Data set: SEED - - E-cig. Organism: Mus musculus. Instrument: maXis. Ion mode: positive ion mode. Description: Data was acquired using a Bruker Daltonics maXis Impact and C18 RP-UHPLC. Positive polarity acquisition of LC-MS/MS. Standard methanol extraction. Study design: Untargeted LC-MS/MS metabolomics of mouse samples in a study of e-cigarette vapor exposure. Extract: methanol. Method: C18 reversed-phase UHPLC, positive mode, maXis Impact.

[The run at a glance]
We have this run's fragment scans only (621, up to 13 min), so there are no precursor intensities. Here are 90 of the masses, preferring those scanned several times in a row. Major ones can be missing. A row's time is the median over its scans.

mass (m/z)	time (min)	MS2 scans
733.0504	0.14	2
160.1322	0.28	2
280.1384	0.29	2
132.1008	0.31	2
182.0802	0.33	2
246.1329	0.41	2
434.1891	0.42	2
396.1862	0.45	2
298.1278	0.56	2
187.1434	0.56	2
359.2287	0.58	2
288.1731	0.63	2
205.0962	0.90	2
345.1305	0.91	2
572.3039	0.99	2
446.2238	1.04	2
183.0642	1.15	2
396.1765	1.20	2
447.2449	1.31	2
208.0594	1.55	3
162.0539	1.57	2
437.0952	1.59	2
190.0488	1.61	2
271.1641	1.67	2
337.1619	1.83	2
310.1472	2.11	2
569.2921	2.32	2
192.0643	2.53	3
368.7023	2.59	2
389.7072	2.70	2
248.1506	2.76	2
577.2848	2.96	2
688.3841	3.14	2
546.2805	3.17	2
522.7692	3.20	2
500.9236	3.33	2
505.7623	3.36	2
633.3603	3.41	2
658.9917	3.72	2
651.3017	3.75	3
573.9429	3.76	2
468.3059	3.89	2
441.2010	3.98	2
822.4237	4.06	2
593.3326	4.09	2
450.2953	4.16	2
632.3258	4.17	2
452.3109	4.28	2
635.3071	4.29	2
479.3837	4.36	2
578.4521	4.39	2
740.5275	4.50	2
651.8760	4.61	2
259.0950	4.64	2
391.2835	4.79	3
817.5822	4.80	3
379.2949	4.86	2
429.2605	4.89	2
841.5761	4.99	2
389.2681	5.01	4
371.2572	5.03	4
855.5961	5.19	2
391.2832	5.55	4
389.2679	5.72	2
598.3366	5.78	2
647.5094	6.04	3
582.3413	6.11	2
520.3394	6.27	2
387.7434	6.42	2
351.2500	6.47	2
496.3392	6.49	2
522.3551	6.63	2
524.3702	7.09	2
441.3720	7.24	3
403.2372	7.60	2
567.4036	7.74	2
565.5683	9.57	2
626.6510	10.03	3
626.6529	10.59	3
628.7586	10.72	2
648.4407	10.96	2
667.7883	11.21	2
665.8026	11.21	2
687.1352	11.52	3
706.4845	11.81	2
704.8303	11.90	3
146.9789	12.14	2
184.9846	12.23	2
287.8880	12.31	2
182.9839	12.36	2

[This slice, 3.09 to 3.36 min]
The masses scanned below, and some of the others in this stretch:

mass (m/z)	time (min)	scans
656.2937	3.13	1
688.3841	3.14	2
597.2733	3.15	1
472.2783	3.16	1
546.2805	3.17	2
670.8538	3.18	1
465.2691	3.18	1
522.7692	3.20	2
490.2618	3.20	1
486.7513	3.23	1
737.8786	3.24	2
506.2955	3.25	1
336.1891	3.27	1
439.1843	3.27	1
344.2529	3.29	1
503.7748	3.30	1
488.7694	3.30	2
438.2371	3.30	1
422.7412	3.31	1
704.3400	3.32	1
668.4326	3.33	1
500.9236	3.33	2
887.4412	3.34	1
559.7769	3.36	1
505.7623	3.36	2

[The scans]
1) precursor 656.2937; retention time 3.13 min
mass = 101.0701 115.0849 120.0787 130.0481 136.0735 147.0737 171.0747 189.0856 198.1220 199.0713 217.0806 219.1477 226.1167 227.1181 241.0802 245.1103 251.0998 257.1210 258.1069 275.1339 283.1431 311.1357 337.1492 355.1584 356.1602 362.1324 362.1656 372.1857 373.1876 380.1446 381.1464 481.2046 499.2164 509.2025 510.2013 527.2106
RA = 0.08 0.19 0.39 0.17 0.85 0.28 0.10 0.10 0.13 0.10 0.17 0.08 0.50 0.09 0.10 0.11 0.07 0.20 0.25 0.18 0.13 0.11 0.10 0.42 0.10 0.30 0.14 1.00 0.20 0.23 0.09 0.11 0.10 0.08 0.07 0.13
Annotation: Low-mass fragments fit 115.0849 C5H11N2O+, 101.0701 C4H9N2O+. Formula: undetermined. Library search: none.

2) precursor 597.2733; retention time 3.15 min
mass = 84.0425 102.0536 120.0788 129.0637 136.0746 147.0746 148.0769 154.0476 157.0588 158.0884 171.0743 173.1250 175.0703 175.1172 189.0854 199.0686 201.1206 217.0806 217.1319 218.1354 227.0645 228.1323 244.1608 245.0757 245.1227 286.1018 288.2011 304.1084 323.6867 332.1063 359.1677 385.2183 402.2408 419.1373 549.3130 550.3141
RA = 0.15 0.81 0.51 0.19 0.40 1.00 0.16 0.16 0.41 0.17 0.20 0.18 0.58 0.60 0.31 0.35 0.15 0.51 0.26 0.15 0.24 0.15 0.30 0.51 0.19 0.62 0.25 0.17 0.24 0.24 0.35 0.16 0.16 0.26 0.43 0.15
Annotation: Low-mass fragments fit 147.0746 C5H11N2O3+, 102.0536 C4H8NO2+. Formula: undetermined. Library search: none.

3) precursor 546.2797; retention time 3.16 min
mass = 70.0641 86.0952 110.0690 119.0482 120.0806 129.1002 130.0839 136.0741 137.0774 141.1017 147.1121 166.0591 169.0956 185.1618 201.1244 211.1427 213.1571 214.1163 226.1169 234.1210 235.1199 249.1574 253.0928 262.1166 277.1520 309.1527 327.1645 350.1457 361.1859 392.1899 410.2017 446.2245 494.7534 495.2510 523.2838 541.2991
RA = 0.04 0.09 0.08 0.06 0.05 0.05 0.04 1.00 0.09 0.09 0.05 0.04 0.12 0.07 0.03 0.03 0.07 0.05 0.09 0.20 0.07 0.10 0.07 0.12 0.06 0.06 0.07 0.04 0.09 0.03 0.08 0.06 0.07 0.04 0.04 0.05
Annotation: Low-mass fragments fit 120.0806 C8H10N+, 86.0952 C5H12N+. Formula: undetermined. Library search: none.

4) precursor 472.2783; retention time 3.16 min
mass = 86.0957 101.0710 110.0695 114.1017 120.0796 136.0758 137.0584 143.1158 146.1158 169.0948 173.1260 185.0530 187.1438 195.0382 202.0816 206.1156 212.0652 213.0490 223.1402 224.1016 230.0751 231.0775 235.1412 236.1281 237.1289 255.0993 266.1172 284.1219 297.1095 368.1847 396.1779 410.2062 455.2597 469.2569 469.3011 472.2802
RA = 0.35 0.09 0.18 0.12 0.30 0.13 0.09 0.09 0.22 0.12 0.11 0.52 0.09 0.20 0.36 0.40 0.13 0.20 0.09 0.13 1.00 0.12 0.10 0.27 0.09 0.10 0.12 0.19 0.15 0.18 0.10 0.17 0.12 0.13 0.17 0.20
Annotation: Low-mass fragments fit 120.0796 C8H10N+, 101.0710 C4H9N2O+, 86.0957 C5H12N+. Commonly read as 120.0796 (phenylalanine immonium), 86.0957 (leucine or isoleucine immonium), though other structures fit. Formula: undetermined. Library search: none.

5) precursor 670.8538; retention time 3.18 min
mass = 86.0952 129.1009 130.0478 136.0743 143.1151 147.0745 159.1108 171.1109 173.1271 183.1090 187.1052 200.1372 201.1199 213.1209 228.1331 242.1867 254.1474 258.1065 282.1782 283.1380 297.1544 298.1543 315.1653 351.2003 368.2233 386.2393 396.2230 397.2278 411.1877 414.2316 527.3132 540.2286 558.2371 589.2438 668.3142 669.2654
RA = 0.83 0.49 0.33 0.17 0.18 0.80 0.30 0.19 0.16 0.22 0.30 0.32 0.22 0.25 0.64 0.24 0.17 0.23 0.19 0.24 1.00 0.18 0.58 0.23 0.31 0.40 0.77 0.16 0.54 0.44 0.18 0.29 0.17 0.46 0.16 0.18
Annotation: Low-mass fragments fit 147.0745 C5H11N2O3+, 86.0952 C5H12N+. Commonly read as 86.0952 (leucine or isoleucine immonium), though other structures fit. Formula: undetermined. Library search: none.

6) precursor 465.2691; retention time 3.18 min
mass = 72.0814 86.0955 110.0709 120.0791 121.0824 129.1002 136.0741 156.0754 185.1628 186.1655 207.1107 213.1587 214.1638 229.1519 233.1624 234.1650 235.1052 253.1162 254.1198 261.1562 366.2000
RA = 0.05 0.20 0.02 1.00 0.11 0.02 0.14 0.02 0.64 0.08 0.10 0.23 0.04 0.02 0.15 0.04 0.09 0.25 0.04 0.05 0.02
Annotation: C23H37N4O6+; most likely C23H36N4O6 as [M+H]+. No structure assigned. (p = 0.97).
Assigned peaks:
- 72.0814: C4H10N+
- 86.0955: C5H12N+
- 120.0791: C8H10N+
- 136.0741: C8H10NO+
- 185.1628: C10H21N2O+
- 207.1107: C11H15N2O2+
- 213.1587: C11H21N2O2+
- 233.1624: C14H21N2O+
- 235.1052: C12H15N2O3+
- 253.1162: C12H17N2O4+
- 261.1562: C15H21N2O2+
Chance of each structure for C23H36N4O6 [M+H]+:
- CC(C)CC(NC(=O)C(N)C(C)C)C(=O)NC(Cc1ccccc1)C(=O)NC(CO)C(=O)O (in silico), p=0.13
- CCC(C)C(NC(=O)C(N)C(C)C)C(=O)NC(Cc1ccccc1)C(=O)NC(CO)C(=O)O (in silico), p=0.05
- other, p=0.82

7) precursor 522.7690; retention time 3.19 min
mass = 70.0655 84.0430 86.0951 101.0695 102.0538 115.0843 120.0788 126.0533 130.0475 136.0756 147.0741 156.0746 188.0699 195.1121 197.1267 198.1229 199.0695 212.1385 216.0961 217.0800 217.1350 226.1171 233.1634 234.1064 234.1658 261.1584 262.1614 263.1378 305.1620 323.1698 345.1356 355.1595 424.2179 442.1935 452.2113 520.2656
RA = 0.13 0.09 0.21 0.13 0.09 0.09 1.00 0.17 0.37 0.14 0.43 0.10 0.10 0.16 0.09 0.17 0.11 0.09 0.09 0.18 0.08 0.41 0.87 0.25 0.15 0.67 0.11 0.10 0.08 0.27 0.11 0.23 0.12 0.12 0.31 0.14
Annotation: Low-mass fragments fit 147.0741 C5H11N2O3+, 136.0756 C8H10NO+, 115.0843 C5H11N2O+, 102.0538 C4H8NO2+, 101.0695 C4H9N2O+, 86.0951 C5H12N+, 70.0655 C4H8N+. Commonly read as 86.0951 (leucine or isoleucine immonium), though other structures fit. Formula: undetermined. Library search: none.

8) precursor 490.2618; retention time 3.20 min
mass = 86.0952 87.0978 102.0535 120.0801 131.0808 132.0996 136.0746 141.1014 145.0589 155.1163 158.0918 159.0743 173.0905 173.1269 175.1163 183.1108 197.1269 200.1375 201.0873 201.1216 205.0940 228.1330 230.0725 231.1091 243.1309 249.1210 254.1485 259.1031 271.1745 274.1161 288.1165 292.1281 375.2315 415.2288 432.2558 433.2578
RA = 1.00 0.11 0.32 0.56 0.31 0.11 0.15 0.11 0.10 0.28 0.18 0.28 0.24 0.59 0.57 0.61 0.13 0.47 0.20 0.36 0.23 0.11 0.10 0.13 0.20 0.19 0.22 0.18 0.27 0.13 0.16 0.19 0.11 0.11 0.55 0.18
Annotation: Losses from the precursor: C2H5NO2 to 415.2288. Low-mass fragments fit 145.0589 C5H9N2O3+, 120.0801 C8H10N+, 102.0535 C4H8NO2+, 86.0952 C5H12N+. Commonly read as 120.0801 (phenylalanine immonium), 86.0952 (leucine or isoleucine immonium), though other structures fit. Formula: undetermined. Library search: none.

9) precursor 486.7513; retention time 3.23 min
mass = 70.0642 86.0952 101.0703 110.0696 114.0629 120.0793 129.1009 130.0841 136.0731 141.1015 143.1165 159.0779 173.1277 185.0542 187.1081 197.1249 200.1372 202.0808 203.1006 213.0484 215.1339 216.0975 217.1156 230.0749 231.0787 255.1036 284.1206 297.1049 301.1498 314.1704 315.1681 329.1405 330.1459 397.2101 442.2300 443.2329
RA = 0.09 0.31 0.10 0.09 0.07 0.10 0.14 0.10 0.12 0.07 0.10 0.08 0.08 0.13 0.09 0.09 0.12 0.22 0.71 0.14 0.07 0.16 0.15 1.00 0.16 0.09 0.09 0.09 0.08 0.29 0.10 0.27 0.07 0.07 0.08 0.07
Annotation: Low-mass fragments fit 101.0703 C4H9N2O+, 86.0952 C5H12N+, 70.0642 C4H8N+. Commonly read as 86.0952 (leucine or isoleucine immonium), though other structures fit. Formula: undetermined. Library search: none.

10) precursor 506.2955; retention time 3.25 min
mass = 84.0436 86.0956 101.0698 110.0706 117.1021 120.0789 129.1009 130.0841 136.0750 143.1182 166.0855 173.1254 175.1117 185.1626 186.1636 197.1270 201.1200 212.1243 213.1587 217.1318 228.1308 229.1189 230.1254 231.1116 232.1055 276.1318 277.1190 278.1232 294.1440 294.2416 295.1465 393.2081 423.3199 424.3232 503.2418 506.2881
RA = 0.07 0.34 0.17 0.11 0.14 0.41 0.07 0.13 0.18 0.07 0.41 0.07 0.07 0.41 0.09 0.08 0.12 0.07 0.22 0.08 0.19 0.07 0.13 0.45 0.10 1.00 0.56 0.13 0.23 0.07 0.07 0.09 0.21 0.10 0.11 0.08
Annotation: C25H40N5O6+; most likely C25H39N5O6 as [M+H]+. No structure assigned. (p = 0.95).
Assigned peaks:
- 84.0436: C4H6NO+
- 86.0956: C5H12N+
- 101.0698: C4H9N2O+
- 110.0706: C5H8N3+
- 117.1021: C5H13N2O+
- 120.0789: C8H10N+
- 129.1009: C6H13N2O+
- 136.0750: C8H10NO+
- 166.0855: C9H12NO2+
- 175.1117: C12H15O+
- 185.1626: C10H21N2O+
- 197.1270: C10H17N2O2+
- 213.1587: C11H21N2O2+
- 217.1318: C13H17N2O+
- 228.1308: C10H18N3O3+
- 230.1254: C13H16N3O+
- 231.1116: C13H15N2O2+
- 232.1055: C12H14N3O2+
- 276.1318: C14H18N3O3+
- 277.1190: C19H17O2+
- 294.2416: C18H32NO2+
- 393.2081: C19H29N4O5+
- 506.2881: precursor
Chance of each structure for C25H39N5O6 [M+H]+:
- CCC(C)C(N)C(=O)NC(C(=O)NC(CCC(N)=O)C(=O)NC(Cc1ccccc1)C(=O)O)C(C)C (in silico), p=0.08
- CC(C)CC(N)C(=O)NC(C(=O)NC(CCC(N)=O)C(=O)NC(Cc1ccccc1)C(=O)O)C(C)C (in silico), p=0.06
- other, p=0.86

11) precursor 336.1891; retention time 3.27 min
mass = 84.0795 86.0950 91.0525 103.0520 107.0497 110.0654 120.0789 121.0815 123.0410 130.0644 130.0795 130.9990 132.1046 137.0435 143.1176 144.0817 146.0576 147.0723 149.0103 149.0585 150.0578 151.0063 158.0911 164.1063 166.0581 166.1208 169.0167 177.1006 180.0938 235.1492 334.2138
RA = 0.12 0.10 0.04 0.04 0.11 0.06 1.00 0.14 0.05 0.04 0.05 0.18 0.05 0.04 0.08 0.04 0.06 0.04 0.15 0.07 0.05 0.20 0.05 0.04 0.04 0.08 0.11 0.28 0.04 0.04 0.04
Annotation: C17H26N3O4+; most likely C17H25N3O4 as [M+H]+. No structure assigned. (p = 0.80).
Assigned peaks:
- 84.0795: C5H10N+
- 86.0950: C5H12N+
- 103.0520: C8H7+
- 107.0497: C7H7O+
- 120.0789: C8H10N+
- 143.1176: C7H15N2O+
- 146.0576: C9H8NO+
- 149.0585: C9H9O2+
- 158.0911: C6H12N3O2+
- 164.1063: C10H14NO+
- 166.1208: C10H16NO+
- 177.1006: C10H13N2O+
Chance of each structure for C17H25N3O4 [M+H]+:
- Phe-Ala-Val, CC(NC(=O)C(N)Cc1ccccc1)C(=O)NC(C(=O)O)C(C)C, p=0.05
- Gly-Phe-Leu, CC(C)CC(NC(=O)C(Cc1ccccc1)NC(=O)CN)C(=O)O, p=0.05
- Gly-Phe-Ile, CCC(C)C(NC(=O)C(Cc1ccccc1)NC(=O)CN)C(=O)O, p=0.04
- Phe-Gly-Ile, CCC(C)C(NC(=O)CNC(=O)C(N)Cc1ccccc1)C(=O)O, p=0.03
- Phe-Ile-Gly, CCC(C)C(NC(=O)C(N)Cc1ccccc1)C(=O)NCC(=O)O, p=0.03
- other, p=0.80

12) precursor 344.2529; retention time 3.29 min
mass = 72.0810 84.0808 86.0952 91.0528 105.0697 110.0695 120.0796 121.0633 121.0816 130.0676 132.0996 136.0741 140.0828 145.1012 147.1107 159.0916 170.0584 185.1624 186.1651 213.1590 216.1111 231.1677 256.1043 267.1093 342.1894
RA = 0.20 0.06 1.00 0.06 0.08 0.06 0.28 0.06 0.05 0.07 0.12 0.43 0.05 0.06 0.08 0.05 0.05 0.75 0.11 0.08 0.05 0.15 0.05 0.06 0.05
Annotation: C17H34N3O4+; most likely C17H33N3O4 as [M+H]+. No structure assigned. (p = 0.95).
Assigned peaks:
- 72.0810: C4H10N+
- 84.0808: C5H10N+
- 86.0952: C5H12N+
- 91.0528: C7H7+
- 105.0697: C8H9+
- 110.0695: C5H8N3+
- 120.0796: C8H10N+
- 121.0633: C8H9O+
- 132.0996: C6H14NO2+
- 136.0741: C8H10NO+
- 145.1012: C11H13+
- 147.1107: C6H15N2O2+
- 159.0916: C10H11N2+
- 170.0584: C11H8NO+
- 185.1624: C10H21N2O+
- 213.1590: C11H21N2O2+
- 231.1677: C11H23N2O3+

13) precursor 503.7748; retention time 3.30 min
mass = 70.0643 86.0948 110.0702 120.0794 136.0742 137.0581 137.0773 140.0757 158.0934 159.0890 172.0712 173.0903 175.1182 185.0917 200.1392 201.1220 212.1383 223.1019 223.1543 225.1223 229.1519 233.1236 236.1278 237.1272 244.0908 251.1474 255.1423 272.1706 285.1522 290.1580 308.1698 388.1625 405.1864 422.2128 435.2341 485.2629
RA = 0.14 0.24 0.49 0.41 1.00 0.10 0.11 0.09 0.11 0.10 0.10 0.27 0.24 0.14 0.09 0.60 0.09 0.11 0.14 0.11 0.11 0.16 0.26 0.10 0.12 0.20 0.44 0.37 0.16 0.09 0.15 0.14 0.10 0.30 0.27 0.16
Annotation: Low-mass fragments fit 86.0948 C5H12N+, 70.0643 C4H8N+. Commonly read as 86.0948 (leucine or isoleucine immonium), though other structures fit. Formula: undetermined. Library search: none.

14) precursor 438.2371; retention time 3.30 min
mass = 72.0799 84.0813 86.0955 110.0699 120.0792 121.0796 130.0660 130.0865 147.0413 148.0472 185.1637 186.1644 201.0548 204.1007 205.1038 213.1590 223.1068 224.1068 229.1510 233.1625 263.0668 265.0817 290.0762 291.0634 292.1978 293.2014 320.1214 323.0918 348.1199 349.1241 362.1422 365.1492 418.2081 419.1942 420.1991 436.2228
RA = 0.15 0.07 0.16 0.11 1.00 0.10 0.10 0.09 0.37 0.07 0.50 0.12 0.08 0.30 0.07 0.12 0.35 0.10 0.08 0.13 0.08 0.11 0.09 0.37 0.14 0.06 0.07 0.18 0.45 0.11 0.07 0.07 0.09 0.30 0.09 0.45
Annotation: [M+H]+ of C25H31N3O4; a weak lead is Dicoumaroyl Spermidine, O=C(C=Cc1ccc(O)cc1)NCCCCNCCCNC(=O)C=Cc1ccc(O)cc1 or something close to it. This scan alone may not settle the call. (p = 0.57).
Assigned peaks:
- 72.0799: C4H10N+
- 84.0813: C5H10N+
- 86.0955: C5H12N+
- 110.0699: C5H8N3+
- 120.0792: C8H10N+
- 130.0865: C6H12NO2+
- 185.1637: C10H21N2O+
- 204.1007: C12H14NO2+
- 213.1590: C11H21N2O2+
- 223.1068: C11H15N2O3+
- 224.1068: C15H14NO+
- 229.1510: C11H21N2O3+
- 233.1625: C14H21N2O+
- 292.1978: C16H26N3O2+
- 365.1492: C21H21N2O4+ (C4H11N lost)
Chance of each structure for C25H31N3O4 [M+H]+:
- Dicoumaroyl Spermidine, O=C(C=Cc1ccc(O)cc1)NCCCCNCCCNC(=O)C=Cc1ccc(O)cc1, p=0.43
- O=C1CC(c2ccc(O)cc2)NCCCN(C(=O)C=Cc2ccc(O)cc2)CCCCN1, p=0.07
- O=C1CC(c2ccc(O)cc2)NCCCCN(C(=O)C=Cc2ccc(O)cc2)CCCN1 (in silico), p=0.03
- other, p=0.47

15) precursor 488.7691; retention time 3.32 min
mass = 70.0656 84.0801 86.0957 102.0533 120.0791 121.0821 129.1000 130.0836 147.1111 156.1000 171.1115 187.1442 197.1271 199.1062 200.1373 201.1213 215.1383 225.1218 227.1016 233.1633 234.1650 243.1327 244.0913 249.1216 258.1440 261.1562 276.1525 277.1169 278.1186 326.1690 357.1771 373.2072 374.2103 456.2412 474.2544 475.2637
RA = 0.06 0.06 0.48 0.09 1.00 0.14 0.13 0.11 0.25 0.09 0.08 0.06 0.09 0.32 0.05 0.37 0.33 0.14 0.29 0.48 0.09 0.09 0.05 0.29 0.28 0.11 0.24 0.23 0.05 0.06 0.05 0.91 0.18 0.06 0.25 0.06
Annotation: Low-mass fragments fit 102.0533 C4H8NO2+, 86.0957 C5H12N+, 84.0801 C5H10N+, 70.0656 C4H8N+. Commonly read as 86.0957 (leucine or isoleucine immonium), though other structures fit. Formula: undetermined. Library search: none.

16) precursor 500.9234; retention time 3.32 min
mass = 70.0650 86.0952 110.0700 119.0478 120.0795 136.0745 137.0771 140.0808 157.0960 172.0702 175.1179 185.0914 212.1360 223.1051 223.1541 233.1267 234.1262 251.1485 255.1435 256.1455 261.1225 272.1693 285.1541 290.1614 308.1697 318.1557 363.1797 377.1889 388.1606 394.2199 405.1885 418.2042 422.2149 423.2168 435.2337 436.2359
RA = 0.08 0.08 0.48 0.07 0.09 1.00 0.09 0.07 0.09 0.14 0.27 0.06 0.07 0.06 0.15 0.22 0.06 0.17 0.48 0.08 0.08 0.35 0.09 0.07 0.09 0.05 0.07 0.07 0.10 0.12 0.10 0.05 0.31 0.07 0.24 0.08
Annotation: Low-mass fragments fit 86.0952 C5H12N+, 70.0650 C4H8N+. Formula: undetermined. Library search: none.

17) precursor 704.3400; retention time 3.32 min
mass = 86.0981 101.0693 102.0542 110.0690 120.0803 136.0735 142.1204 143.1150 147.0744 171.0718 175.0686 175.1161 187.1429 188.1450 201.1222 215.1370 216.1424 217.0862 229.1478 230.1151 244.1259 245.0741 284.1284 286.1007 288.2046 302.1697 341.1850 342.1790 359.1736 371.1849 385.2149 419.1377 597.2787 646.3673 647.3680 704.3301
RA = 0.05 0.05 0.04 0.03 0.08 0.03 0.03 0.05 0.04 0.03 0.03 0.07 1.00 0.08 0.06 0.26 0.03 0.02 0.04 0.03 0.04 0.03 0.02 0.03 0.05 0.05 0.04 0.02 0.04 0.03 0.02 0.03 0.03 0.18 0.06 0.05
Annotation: Low-mass fragments fit 120.0803 C8H10N+, 101.0693 C4H9N2O+. Formula: undetermined. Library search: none.

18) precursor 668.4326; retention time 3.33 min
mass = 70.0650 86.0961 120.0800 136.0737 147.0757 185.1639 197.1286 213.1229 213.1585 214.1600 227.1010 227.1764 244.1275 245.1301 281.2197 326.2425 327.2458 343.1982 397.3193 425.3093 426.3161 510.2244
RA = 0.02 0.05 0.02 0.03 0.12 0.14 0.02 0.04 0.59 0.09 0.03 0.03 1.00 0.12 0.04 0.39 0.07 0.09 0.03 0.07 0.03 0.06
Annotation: C32H58N7O8+; most likely C32H57N7O8 as [M+H]+. No structure assigned. (p = 0.90).
Assigned peaks:
- 86.0961: C5H12N+
- 147.0757: C5H11N2O3+
- 185.1639: C10H21N2O+
- 213.1229: C10H17N2O3+
- 213.1585: C11H21N2O2+
- 343.1982: C20H27N2O3+

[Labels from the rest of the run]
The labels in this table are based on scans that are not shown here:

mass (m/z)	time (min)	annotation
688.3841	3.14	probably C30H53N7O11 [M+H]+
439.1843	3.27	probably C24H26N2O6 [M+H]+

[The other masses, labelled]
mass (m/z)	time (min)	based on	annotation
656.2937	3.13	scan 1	unlabelled
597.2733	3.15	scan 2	unlabelled
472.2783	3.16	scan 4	unlabelled
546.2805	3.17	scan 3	unlabelled
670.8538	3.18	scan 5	unlabelled
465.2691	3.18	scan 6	probably C23H36N4O6 [M+H]+
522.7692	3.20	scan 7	unlabelled
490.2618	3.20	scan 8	unlabelled
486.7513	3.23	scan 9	unlabelled
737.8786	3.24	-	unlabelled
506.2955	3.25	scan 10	probably C25H39N5O6 [M+H]+
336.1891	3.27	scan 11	probably C17H25N3O4 [M+H]+
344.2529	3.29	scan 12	probably C17H33N3O4 [M+H]+
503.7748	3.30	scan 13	unlabelled
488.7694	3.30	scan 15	unlabelled
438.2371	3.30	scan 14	tentatively Dicoumaroyl Spermidine or an isomer, C25H31N3O4 [M+H]+
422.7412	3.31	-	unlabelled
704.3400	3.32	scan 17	unlabelled
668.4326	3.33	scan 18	probably C32H57N7O8 [M+H]+
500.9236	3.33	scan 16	unlabelled
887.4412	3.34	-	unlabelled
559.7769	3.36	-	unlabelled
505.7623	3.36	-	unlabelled